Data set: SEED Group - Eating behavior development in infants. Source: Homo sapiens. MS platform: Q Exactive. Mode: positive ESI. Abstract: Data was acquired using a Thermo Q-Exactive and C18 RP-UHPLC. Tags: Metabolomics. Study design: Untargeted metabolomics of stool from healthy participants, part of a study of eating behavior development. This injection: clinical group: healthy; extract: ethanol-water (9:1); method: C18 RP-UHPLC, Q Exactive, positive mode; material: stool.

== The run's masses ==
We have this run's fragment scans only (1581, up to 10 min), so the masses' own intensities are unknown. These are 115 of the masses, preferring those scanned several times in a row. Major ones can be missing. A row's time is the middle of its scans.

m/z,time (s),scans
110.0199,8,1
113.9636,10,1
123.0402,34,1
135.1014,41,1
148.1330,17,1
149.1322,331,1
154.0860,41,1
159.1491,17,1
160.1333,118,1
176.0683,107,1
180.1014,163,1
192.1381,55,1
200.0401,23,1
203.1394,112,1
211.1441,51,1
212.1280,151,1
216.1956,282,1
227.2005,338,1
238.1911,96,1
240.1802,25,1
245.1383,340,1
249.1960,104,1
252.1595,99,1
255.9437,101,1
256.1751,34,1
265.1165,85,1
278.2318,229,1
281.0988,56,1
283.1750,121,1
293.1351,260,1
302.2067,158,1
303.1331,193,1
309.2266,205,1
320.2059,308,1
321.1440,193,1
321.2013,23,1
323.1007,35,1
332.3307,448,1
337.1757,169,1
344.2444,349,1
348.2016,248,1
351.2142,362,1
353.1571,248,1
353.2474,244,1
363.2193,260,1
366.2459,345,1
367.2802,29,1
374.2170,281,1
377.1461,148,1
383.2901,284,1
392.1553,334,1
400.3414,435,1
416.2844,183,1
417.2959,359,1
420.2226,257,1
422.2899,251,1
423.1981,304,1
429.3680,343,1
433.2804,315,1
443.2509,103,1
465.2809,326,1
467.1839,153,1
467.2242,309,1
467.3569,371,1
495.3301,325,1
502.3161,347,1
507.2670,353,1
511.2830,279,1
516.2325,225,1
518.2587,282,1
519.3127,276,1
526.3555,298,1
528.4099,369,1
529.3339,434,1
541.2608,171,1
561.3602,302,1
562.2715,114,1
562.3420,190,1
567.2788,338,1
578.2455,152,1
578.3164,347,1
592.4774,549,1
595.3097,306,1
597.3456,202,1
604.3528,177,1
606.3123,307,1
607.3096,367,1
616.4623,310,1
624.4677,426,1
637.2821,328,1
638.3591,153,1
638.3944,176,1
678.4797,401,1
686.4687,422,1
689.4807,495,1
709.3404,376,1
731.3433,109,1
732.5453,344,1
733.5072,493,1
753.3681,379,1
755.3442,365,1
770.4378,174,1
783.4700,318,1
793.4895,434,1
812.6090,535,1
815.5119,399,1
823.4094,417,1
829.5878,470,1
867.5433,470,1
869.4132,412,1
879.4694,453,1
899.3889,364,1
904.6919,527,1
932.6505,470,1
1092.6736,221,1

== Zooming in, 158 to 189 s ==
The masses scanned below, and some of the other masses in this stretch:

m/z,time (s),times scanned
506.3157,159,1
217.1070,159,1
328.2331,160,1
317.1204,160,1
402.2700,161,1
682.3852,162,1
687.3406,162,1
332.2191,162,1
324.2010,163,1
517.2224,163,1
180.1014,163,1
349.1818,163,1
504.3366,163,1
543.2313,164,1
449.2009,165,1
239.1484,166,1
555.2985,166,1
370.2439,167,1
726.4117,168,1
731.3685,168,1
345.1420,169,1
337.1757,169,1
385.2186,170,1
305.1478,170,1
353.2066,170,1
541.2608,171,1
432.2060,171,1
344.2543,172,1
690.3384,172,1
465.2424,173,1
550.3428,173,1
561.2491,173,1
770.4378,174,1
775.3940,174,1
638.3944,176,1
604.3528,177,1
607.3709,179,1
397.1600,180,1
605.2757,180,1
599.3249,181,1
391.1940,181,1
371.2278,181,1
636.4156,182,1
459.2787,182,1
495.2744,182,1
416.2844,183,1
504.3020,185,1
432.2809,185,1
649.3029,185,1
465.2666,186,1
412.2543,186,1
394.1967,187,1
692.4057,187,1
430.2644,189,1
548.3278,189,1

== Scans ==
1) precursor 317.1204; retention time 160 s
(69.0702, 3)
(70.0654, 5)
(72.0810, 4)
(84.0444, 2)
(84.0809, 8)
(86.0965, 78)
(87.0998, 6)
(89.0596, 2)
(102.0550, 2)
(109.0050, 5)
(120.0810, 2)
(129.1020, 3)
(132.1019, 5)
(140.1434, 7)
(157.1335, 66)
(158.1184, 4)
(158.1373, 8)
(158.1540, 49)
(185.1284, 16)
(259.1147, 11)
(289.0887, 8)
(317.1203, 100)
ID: Precursor loses C2H4 to 289.0887. By mass alone: 132.1019 C6H14NO2+, 86.0965 C5H12N+, 84.0809 C5H10N+, 72.0810 C4H10N+, 70.0654 C4H8N+. Commonly read as 86.0965 (leucine or isoleucine immonium), though other structures fit.

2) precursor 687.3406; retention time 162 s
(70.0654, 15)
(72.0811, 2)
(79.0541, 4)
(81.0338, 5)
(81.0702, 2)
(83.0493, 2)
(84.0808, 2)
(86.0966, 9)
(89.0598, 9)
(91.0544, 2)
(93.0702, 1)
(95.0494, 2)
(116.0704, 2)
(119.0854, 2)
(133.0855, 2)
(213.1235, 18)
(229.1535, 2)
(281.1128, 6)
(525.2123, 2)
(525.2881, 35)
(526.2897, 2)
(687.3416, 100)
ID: Precursor loses C6H10O5 to 525.2881. By mass alone: 116.0704 C5H10NO2+, 89.0598 C4H9O2+, 86.0966 C5H12N+, 84.0808 C5H10N+, 83.0493 C5H7O+, 81.0702 C6H9+, 81.0338 C5H5O+, 79.0541 C6H7+, 70.0654 C4H8N+. Commonly read as 89.0598 (polyethylene glycol unit), 86.0966 (leucine or isoleucine immonium), 70.0654 (proline immonium), though other structures fit.

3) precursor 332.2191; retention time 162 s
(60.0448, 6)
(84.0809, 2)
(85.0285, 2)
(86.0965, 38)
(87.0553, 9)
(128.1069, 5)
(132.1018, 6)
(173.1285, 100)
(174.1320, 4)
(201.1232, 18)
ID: Ion C15H30N3O5+, likely [M+H]+ of C15H29N3O5; structure open.
Peak formulas, by exact mass: 60.0448 C2H6NO+; 86.0965 C5H12N+; 87.0553 C3H7N2O+; 128.1069 C7H14NO+; 132.1018 C6H14NO2+; 173.1285 C8H17N2O2+ (loss of C7H13NO3); 201.1232 C9H17N2O3+ (loss of C6H13NO2)
Ranked candidates for C15H29N3O5 [M+H]+: Ser-Ile-Ile, CCC(C)C(NC(=O)C(NC(=O)C(N)CO)C(C)CC)C(=O)O, p=16%; Ser-Ile-Leu, CCC(C)C(NC(=O)C(N)CO)C(=O)NC(CC(C)C)C(=O)O, p=10%; Ser-Leu-Leu, CC(C)CC(NC(=O)C(CC(C)C)NC(=O)C(N)CO)C(=O)O, p=4%; Ser-Leu-Ile, CCC(C)C(NC(=O)C(CC(C)C)NC(=O)C(N)CO)C(=O)O, p=4%; not listed, p=66%

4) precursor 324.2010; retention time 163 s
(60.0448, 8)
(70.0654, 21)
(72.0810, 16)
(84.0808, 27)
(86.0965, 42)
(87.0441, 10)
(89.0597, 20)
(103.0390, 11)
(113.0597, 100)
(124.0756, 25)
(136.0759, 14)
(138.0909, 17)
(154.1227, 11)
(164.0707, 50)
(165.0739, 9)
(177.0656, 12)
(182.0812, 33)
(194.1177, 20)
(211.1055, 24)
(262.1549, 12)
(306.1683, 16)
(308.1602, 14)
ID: Ion formula probably C14H30NO7+. This spectrum alone may not be enough to confirm it.
Peak formulas, by exact mass: 87.0441 C4H7O2+; 89.0597 C4H9O2+; 103.0390 C4H7O3+; 113.0597 C6H9O2+; 154.1227 C9H16NO+; 164.0707 C9H10NO2+; 194.1177 C11H16NO2+

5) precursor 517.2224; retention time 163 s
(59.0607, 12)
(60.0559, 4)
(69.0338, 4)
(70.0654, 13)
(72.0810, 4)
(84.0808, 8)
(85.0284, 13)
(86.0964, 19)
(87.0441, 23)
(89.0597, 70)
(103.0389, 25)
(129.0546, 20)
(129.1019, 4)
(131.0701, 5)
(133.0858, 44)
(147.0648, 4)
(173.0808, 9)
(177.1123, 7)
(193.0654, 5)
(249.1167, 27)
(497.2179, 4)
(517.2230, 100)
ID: By mass alone: 131.0701 C6H11O3+, 129.0546 C6H9O3+, 103.0389 C4H7O3+, 89.0597 C4H9O2+, 87.0441 C4H7O2+, 86.0964 C5H12N+, 85.0284 C4H5O2+, 84.0808 C5H10N+, 72.0810 C4H10N+, 70.0654 C4H8N+, 69.0338 C4H5O+, 59.0607 C2H7N2+. Commonly read as 89.0597 (polyethylene glycol unit), 86.0964 (leucine or isoleucine immonium), 70.0654 (proline immonium), though other structures fit. Formula candidates: C24H33N6O5S+, score 0.09.

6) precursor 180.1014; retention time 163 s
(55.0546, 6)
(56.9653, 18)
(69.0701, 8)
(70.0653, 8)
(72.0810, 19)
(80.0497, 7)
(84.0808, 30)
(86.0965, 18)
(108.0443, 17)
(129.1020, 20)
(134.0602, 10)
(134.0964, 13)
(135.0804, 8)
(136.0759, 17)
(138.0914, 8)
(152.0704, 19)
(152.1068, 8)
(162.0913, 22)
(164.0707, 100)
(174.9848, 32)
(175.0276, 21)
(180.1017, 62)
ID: Ion C10H14NO2+, likely [M+H]+ of C10H13NO2; structure open.
Peak formulas, by exact mass: 55.0546 C4H7+ (loss of C6H7NO2); 69.0701 C5H9+ (loss of C5H5NO2); 70.0653 C4H8N+ (loss of C6H6O2); 72.0810 C4H10N+ (loss of C6H4O2); 80.0497 C5H6N+ (loss of C5H8O2); 84.0808 C5H10N+ (loss of C5H4O2); 108.0443 C6H6NO+ (loss of C4H8O); 134.0602 C8H8NO+ (loss of C2H6O); 134.0964 C9H12N+ (loss of CH2O2); 135.0804 C9H11O+ (loss of CH3NO); 136.0759 C8H10NO+ (loss of C2H4O); 138.0914 C8H12NO+ (loss of C2H2O); 152.0704 C8H10NO2+ (loss of C2H4); 152.1068 C9H14NO+ (loss of CO); 162.0913 C10H12NO+ (loss of H2O); 164.0707 C9H10NO2+ (loss of CH4); 180.1017 precursor

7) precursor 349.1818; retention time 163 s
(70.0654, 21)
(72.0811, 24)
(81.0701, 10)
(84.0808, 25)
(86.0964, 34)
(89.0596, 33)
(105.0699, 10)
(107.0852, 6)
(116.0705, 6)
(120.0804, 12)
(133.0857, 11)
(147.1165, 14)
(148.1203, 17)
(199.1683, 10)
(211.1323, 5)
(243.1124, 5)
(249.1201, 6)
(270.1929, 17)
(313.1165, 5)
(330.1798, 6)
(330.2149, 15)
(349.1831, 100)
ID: By mass alone: 147.1165 C11H15+, 120.0804 C8H10N+, 116.0705 C5H10NO2+, 107.0852 C8H11+, 105.0699 C8H9+, 89.0596 C4H9O2+, 86.0964 C5H12N+, 84.0808 C5H10N+, 81.0701 C6H9+, 72.0811 C4H10N+, 70.0654 C4H8N+. Commonly read as 120.0804 (phenylalanine immonium), 89.0596 (polyethylene glycol unit), 86.0964 (leucine or isoleucine immonium), though other structures fit.

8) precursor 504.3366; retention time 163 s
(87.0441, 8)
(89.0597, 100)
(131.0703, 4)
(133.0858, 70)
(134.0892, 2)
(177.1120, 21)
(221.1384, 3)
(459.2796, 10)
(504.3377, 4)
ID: Tentatively CCOCCOCCOCCOCCOCCOCCOCCOCCOCCOCCO (C22H46O11, [M+NH4]+).
Peak formulas, by exact mass: 87.0441 C4H7O2+; 89.0597 C4H9O2+; 177.1120 C8H17O4+; 459.2796 C20H43O11+ (loss of C2H7N); 504.3377 precursor
Ranked candidates for C22H46O11 [M+NH4]+: CCOCCOCCOCCOCCOCCOCCOCCOCCOCCOCCO, p=64%; OCCOCCOCCOCCOCCCCOCCOCCOCCOCCOCCO, p=3%; not listed, p=33%

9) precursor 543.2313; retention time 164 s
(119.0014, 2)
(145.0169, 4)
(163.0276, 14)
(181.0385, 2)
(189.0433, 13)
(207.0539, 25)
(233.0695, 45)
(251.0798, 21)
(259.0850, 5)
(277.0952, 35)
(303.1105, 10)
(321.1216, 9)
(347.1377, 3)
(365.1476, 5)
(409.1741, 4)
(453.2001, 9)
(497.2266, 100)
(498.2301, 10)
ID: Ion formula probably C26H36N2NaO9+. Another ion of the same compound would help confirm this.
Peak formulas, by exact mass: 233.0695 C13H10N2NaO+; 251.0798 C13H12N2NaO2+; 259.0850 C15H12N2NaO+; 277.0952 C15H14N2NaO2+; 303.1105 C17H16N2NaO2+; 321.1216 C17H18N2NaO3+; 365.1476 C19H22N2NaO4+ (loss of C7H14O5); 497.2266 C25H34N2NaO7+ (loss of CH2O2)

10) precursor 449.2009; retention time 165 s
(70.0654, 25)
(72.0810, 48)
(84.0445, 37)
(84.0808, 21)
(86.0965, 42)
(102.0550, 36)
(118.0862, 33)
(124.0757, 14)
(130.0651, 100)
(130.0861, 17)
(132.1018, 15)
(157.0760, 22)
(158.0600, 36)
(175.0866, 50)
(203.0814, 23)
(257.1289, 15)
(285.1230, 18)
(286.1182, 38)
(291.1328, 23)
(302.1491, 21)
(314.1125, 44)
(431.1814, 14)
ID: Ion C21H29N4O7+, likely [M+H]+ of C21H28N4O7; structure open.
Peak formulas, by exact mass: 70.0654 C4H8N+; 72.0810 C4H10N+; 84.0445 C4H6NO+; 84.0808 C5H10N+; 86.0965 C5H12N+; 102.0550 C4H8NO2+; 118.0862 C5H12NO2+; 124.0757 C7H10NO+; 130.0651 C9H8N+; 130.0861 C6H12NO2+; 132.1018 C6H14NO2+; 157.0760 C10H9N2+; 158.0600 C10H8NO+; 175.0866 C10H11N2O+; 203.0814 C11H11N2O2+; 257.1289 C15H17N2O2+ (loss of C6H12N2O5); 285.1230 C16H17N2O3+ (loss of C5H12N2O4); 286.1182 C15H16N3O3+ (loss of C6H13NO4); 291.1328 C15H19N2O4+ (loss of C6H10N2O3); 302.1491 C16H20N3O3+ (loss of C5H9NO4); 314.1125 C16H16N3O4+ (loss of C5H13NO3)

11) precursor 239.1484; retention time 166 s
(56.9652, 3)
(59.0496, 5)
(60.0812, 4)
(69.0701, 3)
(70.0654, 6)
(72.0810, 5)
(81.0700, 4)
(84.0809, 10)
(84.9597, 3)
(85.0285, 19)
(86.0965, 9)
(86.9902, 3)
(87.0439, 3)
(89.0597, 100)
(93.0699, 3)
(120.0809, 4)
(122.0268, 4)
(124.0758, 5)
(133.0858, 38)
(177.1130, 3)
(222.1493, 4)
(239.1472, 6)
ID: [M+H]+ of C10H22O6; a weak lead is pentaethylene glycol, OCCOCCOCCOCCOCCO or something close to it.
Peak formulas, by exact mass: 59.0496 C3H7O+ (loss of C7H16O5); 85.0285 C4H5O2+; 89.0597 C4H9O2+ (loss of C6H14O4); 239.1472 precursor
Ranked candidates for C10H22O6 [M+H]+: pentaethylene glycol, OCCOCCOCCOCCOCCO, p=43%; not listed, p=57%

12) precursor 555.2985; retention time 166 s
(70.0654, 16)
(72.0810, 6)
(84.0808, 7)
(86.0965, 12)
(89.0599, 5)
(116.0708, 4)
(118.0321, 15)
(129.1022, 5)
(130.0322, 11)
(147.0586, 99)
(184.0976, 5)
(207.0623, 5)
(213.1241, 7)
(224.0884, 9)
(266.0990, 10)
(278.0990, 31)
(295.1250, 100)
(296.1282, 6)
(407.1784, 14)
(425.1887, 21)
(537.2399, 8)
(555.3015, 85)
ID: By mass alone: 129.1022 C6H13N2O+, 86.0965 C5H12N+, 84.0808 C5H10N+, 72.0810 C4H10N+, 70.0654 C4H8N+. Commonly read as 70.0654 (proline immonium), though other structures fit.

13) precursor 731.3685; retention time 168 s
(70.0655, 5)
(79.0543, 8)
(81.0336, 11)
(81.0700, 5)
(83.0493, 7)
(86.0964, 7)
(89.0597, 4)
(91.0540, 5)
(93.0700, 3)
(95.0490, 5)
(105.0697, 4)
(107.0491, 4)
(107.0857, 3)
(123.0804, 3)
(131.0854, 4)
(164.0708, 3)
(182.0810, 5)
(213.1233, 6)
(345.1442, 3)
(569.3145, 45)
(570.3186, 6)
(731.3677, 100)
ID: Precursor loses C6H10O5 to 569.3145. By mass alone: 131.0854 C10H11+, 123.0804 C8H11O+, 107.0857 C8H11+, 107.0491 C7H7O+, 105.0697 C8H9+, 95.0490 C6H7O+, 93.0700 C7H9+, 91.0540 C7H7+, 89.0597 C4H9O2+, 86.0964 C5H12N+, 83.0493 C5H7O+, 81.0700 C6H9+, 81.0336 C5H5O+, 79.0543 C6H7+, 70.0655 C4H8N+. Commonly read as 86.0964 (leucine or isoleucine immonium), though other structures fit. Formula candidates: C45H51N2O7+, score 0.12.

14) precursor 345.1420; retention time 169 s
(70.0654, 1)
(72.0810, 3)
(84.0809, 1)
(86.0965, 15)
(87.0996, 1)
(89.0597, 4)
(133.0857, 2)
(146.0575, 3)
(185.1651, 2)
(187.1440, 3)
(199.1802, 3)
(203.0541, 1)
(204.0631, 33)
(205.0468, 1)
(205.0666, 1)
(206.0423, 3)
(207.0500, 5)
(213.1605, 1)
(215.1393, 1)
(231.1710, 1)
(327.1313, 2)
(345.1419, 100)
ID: By mass alone: 89.0597 C4H9O2+, 86.0965 C5H12N+, 72.0810 C4H10N+. Commonly read as 86.0965 (leucine or isoleucine immonium), though other structures fit. Formula candidates: C16H22N2NaO5+, score 0.43.

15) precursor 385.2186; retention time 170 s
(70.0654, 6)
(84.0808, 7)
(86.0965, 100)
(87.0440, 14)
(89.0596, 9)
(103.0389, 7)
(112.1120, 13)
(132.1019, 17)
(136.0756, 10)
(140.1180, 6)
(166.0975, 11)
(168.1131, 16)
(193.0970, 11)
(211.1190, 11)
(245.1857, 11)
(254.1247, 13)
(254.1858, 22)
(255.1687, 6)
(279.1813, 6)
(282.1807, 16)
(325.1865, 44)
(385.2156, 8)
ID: Ion formula probably C16H29N6O5+.
Peak formulas, by exact mass: 70.0654 C4H8N+; 84.0808 C5H10N+; 86.0965 C5H12N+; 87.0440 C4H7O2+; 89.0596 C4H9O2+; 103.0389 C4H7O3+; 112.1120 C7H14N+; 132.1019 C6H14NO2+; 136.0756 C8H10NO+; 140.1180 C7H14N3+; 166.0975 C8H12N3O+; 168.1131 C8H14N3O+; 193.0970 C10H13N2O2+ (loss of C6H16N4O3); 211.1190 C9H15N4O2+ (loss of C7H14N2O3); 245.1857 C12H25N2O3+ (loss of C4H4N4O2); 254.1247 C10H16N5O3+ (loss of C6H13NO2); 254.1858 C13H24N3O2+ (loss of C3H5N3O3); 279.1813 C14H23N4O2+ (loss of C2H6N2O3); 282.1807 C14H24N3O3+ (loss of C2H5N3O2); 325.1865 C15H25N4O4+ (loss of CH4N2O); 385.2156 precursor

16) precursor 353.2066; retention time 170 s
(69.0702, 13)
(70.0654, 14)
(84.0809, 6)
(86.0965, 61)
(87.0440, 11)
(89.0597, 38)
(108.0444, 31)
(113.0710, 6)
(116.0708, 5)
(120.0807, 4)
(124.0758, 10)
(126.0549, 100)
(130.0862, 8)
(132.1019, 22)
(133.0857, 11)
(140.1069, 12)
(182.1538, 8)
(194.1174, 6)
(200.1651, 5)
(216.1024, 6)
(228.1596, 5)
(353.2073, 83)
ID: Formula candidates: C18H29N2O5+, score 0.72. If C18H29N2O5+: assigned ions: 228.1596 C12H22NO3+, 200.1651 C11H22NO2+, 194.1174 C11H16NO2+, 182.1538 C11H20NO+, 140.1069 C8H14NO+, 132.1019 C6H14NO2+, 130.0862 C6H12NO2+, 126.0549 C6H8NO2+, 124.0758 C7H10NO+, 120.0807 C8H10N+, 116.0708 C5H10NO2+, 113.0710 C5H9N2O+, 108.0444 C6H6NO+, 87.0440 C4H7O2+, 86.0965 C5H12N+, 84.0809 C5H10N+, 70.0654 C4H8N+, 69.0702 C5H9+.

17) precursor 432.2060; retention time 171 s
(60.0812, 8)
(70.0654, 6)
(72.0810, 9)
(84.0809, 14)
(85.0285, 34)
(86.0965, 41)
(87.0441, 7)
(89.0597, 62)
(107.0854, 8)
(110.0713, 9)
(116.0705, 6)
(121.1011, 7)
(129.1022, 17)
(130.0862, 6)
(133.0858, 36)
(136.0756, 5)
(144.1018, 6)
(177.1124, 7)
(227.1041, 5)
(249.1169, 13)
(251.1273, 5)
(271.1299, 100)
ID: By mass alone: 144.1018 C7H14NO2+, 130.0862 C6H12NO2+, 129.1022 C6H13N2O+, 121.1011 C9H13+, 116.0705 C5H10NO2+, 110.0713 C5H8N3+, 107.0854 C8H11+, 89.0597 C4H9O2+, 87.0441 C4H7O2+, 86.0965 C5H12N+, 85.0285 C4H5O2+, 84.0809 C5H10N+, 72.0810 C4H10N+, 70.0654 C4H8N+, 60.0812 C3H10N+. Commonly read as 89.0597 (polyethylene glycol unit), 86.0965 (leucine or isoleucine immonium), 85.0285 (the acylcarnitine marker), though other structures fit.

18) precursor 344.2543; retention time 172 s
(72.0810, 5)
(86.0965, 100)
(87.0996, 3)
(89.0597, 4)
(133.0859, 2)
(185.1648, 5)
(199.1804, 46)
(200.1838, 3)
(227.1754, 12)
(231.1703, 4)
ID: Ion C17H34N3O4+, likely [M+H]+ of C17H33N3O4; structure open.
Peak formulas, by exact mass: 72.0810 C4H10N+; 86.0965 C5H12N+; 185.1648 C10H21N2O+ (loss of C7H13NO3); 199.1804 C11H23N2O+ (loss of C6H11NO3); 227.1754 C12H23N2O2+ (loss of C5H11NO2)
Ranked candidates for C17H33N3O4 [M+H]+: Ile-Ile-Val, CCC(C)C(N)C(=O)NC(C(=O)NC(C(=O)O)C(C)C)C(C)CC, p=18%; Leu-Ile-Val, CCC(C)C(NC(=O)C(N)CC(C)C)C(=O)NC(C(=O)O)C(C)C, p=7%; Ile-Leu-Val, CCC(C)C(N)C(=O)NC(CC(C)C)C(=O)NC(C(=O)O)C(C)C, p=7%; Leu-Leu-Val, CC(C)CC(N)C(=O)NC(CC(C)C)C(=O)NC(C(=O)O)C(C)C, p=5%; not listed, p=63%

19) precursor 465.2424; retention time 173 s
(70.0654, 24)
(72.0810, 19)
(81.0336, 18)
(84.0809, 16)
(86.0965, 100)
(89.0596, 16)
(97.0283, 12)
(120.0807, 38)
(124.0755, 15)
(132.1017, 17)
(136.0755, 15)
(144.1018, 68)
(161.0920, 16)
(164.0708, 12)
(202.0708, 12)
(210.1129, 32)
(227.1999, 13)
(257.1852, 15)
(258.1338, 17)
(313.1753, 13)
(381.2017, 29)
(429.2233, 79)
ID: By mass alone: 161.0920 C6H13N2O3+, 144.1018 C7H14NO2+, 136.0755 C8H10NO+, 132.1017 C6H14NO2+, 124.0755 C7H10NO+, 120.0807 C8H10N+, 97.0283 C5H5O2+, 89.0596 C4H9O2+, 86.0965 C5H12N+, 84.0809 C5H10N+, 81.0336 C5H5O+, 72.0810 C4H10N+, 70.0654 C4H8N+. Commonly read as 136.0755 (tyrosine immonium), 120.0807 (phenylalanine immonium), 89.0596 (polyethylene glycol unit), though other structures fit. Formula candidates: C20H37N2O10+, score 0.14.

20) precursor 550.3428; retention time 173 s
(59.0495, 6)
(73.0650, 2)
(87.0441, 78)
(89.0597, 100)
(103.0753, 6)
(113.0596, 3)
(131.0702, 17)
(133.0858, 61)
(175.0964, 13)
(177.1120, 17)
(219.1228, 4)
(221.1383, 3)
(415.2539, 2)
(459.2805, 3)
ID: Ion C23H52NO13+, likely [M+NH4]+ of C23H48O13; structure open.
Peak formulas, by exact mass: 59.0495 C3H7O+; 87.0441 C4H7O2+; 89.0597 C4H9O2+; 103.0753 C5H11O2+; 131.0702 C6H11O3+; 175.0964 C8H15O4+; 177.1120 C8H17O4+

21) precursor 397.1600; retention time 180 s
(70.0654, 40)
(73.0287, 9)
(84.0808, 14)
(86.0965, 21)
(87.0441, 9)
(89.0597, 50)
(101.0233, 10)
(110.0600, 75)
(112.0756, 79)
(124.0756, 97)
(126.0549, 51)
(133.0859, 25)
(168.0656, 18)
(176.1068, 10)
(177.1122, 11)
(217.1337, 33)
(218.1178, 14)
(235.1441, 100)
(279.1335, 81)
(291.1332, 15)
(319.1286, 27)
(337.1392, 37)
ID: Ion formula probably C18H25N2O8+.
Peak formulas, by exact mass: 70.0654 C4H8N+; 73.0287 C3H5O2+; 84.0808 C5H10N+; 86.0965 C5H12N+; 87.0441 C4H7O2+; 89.0597 C4H9O2+; 101.0233 C4H5O3+; 110.0600 C6H8NO+; 112.0756 C6H10NO+; 124.0756 C7H10NO+; 126.0549 C6H8NO2+; 168.0656 C8H10NO3+; 176.1068 C11H14NO+; 177.1122 C8H17O4+; 217.1337 C13H17N2O+ (loss of C5H8O7); 218.1178 C13H16NO2+ (loss of C5H9NO6); 235.1441 C13H19N2O2+ (loss of C5H6O6); 279.1335 C14H19N2O4+ (loss of C4H6O4); 291.1332 C15H19N2O4+ (loss of C3H6O4); 319.1286 C16H19N2O5+ (loss of C2H6O3); 337.1392 C16H21N2O6+ (loss of C2H4O2)

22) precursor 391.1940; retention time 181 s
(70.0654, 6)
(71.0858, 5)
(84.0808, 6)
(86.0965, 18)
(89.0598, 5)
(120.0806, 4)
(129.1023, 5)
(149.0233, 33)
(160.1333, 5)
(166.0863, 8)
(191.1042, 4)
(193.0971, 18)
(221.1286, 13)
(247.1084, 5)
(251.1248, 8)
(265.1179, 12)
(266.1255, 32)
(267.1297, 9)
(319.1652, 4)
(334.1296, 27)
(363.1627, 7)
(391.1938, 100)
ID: Precursor loses C2H4 to 363.1627. By mass alone: 160.1333 C8H18NO2+, 129.1023 C6H13N2O+, 120.0806 C8H10N+, 89.0598 C4H9O2+, 86.0965 C5H12N+, 84.0808 C5H10N+, 71.0858 C5H11+, 70.0654 C4H8N+. Commonly read as 86.0965 (leucine or isoleucine immonium), 84.0808 (lysine or pipecolate immonium), 70.0654 (proline immonium), though other structures fit.

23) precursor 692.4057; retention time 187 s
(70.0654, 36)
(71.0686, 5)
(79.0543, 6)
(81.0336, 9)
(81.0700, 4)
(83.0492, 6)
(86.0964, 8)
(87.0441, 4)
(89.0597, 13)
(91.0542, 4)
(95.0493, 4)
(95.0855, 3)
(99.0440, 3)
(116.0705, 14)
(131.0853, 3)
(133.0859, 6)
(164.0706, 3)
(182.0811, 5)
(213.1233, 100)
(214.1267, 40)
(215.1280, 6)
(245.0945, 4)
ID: The ion is C30H62NO16+. A better scan would help confirm this. Much of the strong signal is not assigned to this ion.

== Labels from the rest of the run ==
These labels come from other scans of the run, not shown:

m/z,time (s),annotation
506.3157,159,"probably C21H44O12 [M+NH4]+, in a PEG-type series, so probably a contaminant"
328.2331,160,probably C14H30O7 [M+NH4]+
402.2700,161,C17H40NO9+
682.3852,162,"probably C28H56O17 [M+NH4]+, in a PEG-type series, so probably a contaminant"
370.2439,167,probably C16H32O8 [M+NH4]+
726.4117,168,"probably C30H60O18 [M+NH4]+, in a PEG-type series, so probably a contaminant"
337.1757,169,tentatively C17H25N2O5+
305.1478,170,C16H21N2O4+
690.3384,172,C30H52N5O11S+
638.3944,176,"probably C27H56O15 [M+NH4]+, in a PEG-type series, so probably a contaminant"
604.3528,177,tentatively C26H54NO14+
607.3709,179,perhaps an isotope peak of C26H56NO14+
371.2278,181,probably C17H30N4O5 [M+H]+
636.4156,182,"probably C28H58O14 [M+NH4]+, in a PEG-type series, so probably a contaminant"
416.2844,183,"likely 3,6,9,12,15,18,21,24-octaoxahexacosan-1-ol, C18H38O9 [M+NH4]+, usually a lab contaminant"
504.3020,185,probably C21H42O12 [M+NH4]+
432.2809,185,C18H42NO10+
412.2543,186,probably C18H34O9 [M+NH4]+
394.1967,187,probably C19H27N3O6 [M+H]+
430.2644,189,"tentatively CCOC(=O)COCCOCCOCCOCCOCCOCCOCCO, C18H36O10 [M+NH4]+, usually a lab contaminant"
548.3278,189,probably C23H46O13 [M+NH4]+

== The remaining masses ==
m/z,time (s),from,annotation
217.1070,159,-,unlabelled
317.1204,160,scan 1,unlabelled
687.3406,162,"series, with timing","probably [M+Na]+ of the molecule that gives 682.3852 (C28H56O17), in a PEG-type series, so probably a contaminant"
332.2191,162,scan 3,probably C15H29N3O5 [M+H]+
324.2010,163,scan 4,tentatively C14H30NO7+
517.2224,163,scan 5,unlabelled
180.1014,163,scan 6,probably C10H13NO2 [M+H]+
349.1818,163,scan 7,unlabelled
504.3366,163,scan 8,"tentatively CCOCCOCCOCCOCCOCCOCCOCCOCCOCCOCCO, C22H46O11 [M+NH4]+, usually a lab contaminant"
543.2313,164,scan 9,tentatively C26H36N2NaO9+
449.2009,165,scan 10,probably C21H28N4O7 [M+H]+
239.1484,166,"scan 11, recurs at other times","tentatively pentaethylene glycol or an isomer, C10H22O6 [M+H]+, usually a lab contaminant (perhaps background, or a peak's tail)"
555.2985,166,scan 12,unlabelled
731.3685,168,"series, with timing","probably [M+Na]+ of the molecule that gives 726.4117 (C30H60O18), in a PEG-type series, so probably a contaminant"
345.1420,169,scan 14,unlabelled
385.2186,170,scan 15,tentatively C16H29N6O5+
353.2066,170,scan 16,unlabelled
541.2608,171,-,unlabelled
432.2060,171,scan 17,unlabelled
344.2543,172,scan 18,probably C17H33N3O4 [M+H]+
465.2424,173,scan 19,unlabelled
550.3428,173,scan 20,"probably C23H48O13 [M+NH4]+, in a PEG-type series, so probably a contaminant"
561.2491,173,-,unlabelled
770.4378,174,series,"likely a PEG-type polymer or detergent, one of a series with steps of C2H4O"
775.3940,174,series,"likely a PEG-type polymer or detergent, one of a series with steps of C2H4O"
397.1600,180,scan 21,tentatively C18H25N2O8+
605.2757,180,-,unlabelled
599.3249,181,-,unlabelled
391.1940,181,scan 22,unlabelled
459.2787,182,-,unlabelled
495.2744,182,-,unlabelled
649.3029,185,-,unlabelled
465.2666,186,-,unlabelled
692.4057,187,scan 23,probably C30H62NO16+ (the spectrum may be mixed)

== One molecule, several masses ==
- At 162 s, 2 masses probably come from one molecule, C28H56O17, in a PEG-type series, so probably a contaminant: 682.3852 [M+NH4]+ and 687.3406 [M+Na]+.
- At 168 s, 2 masses probably come from one molecule, C30H60O18, in a PEG-type series, so probably a contaminant: 726.4117 [M+NH4]+ and 731.3685 [M+Na]+.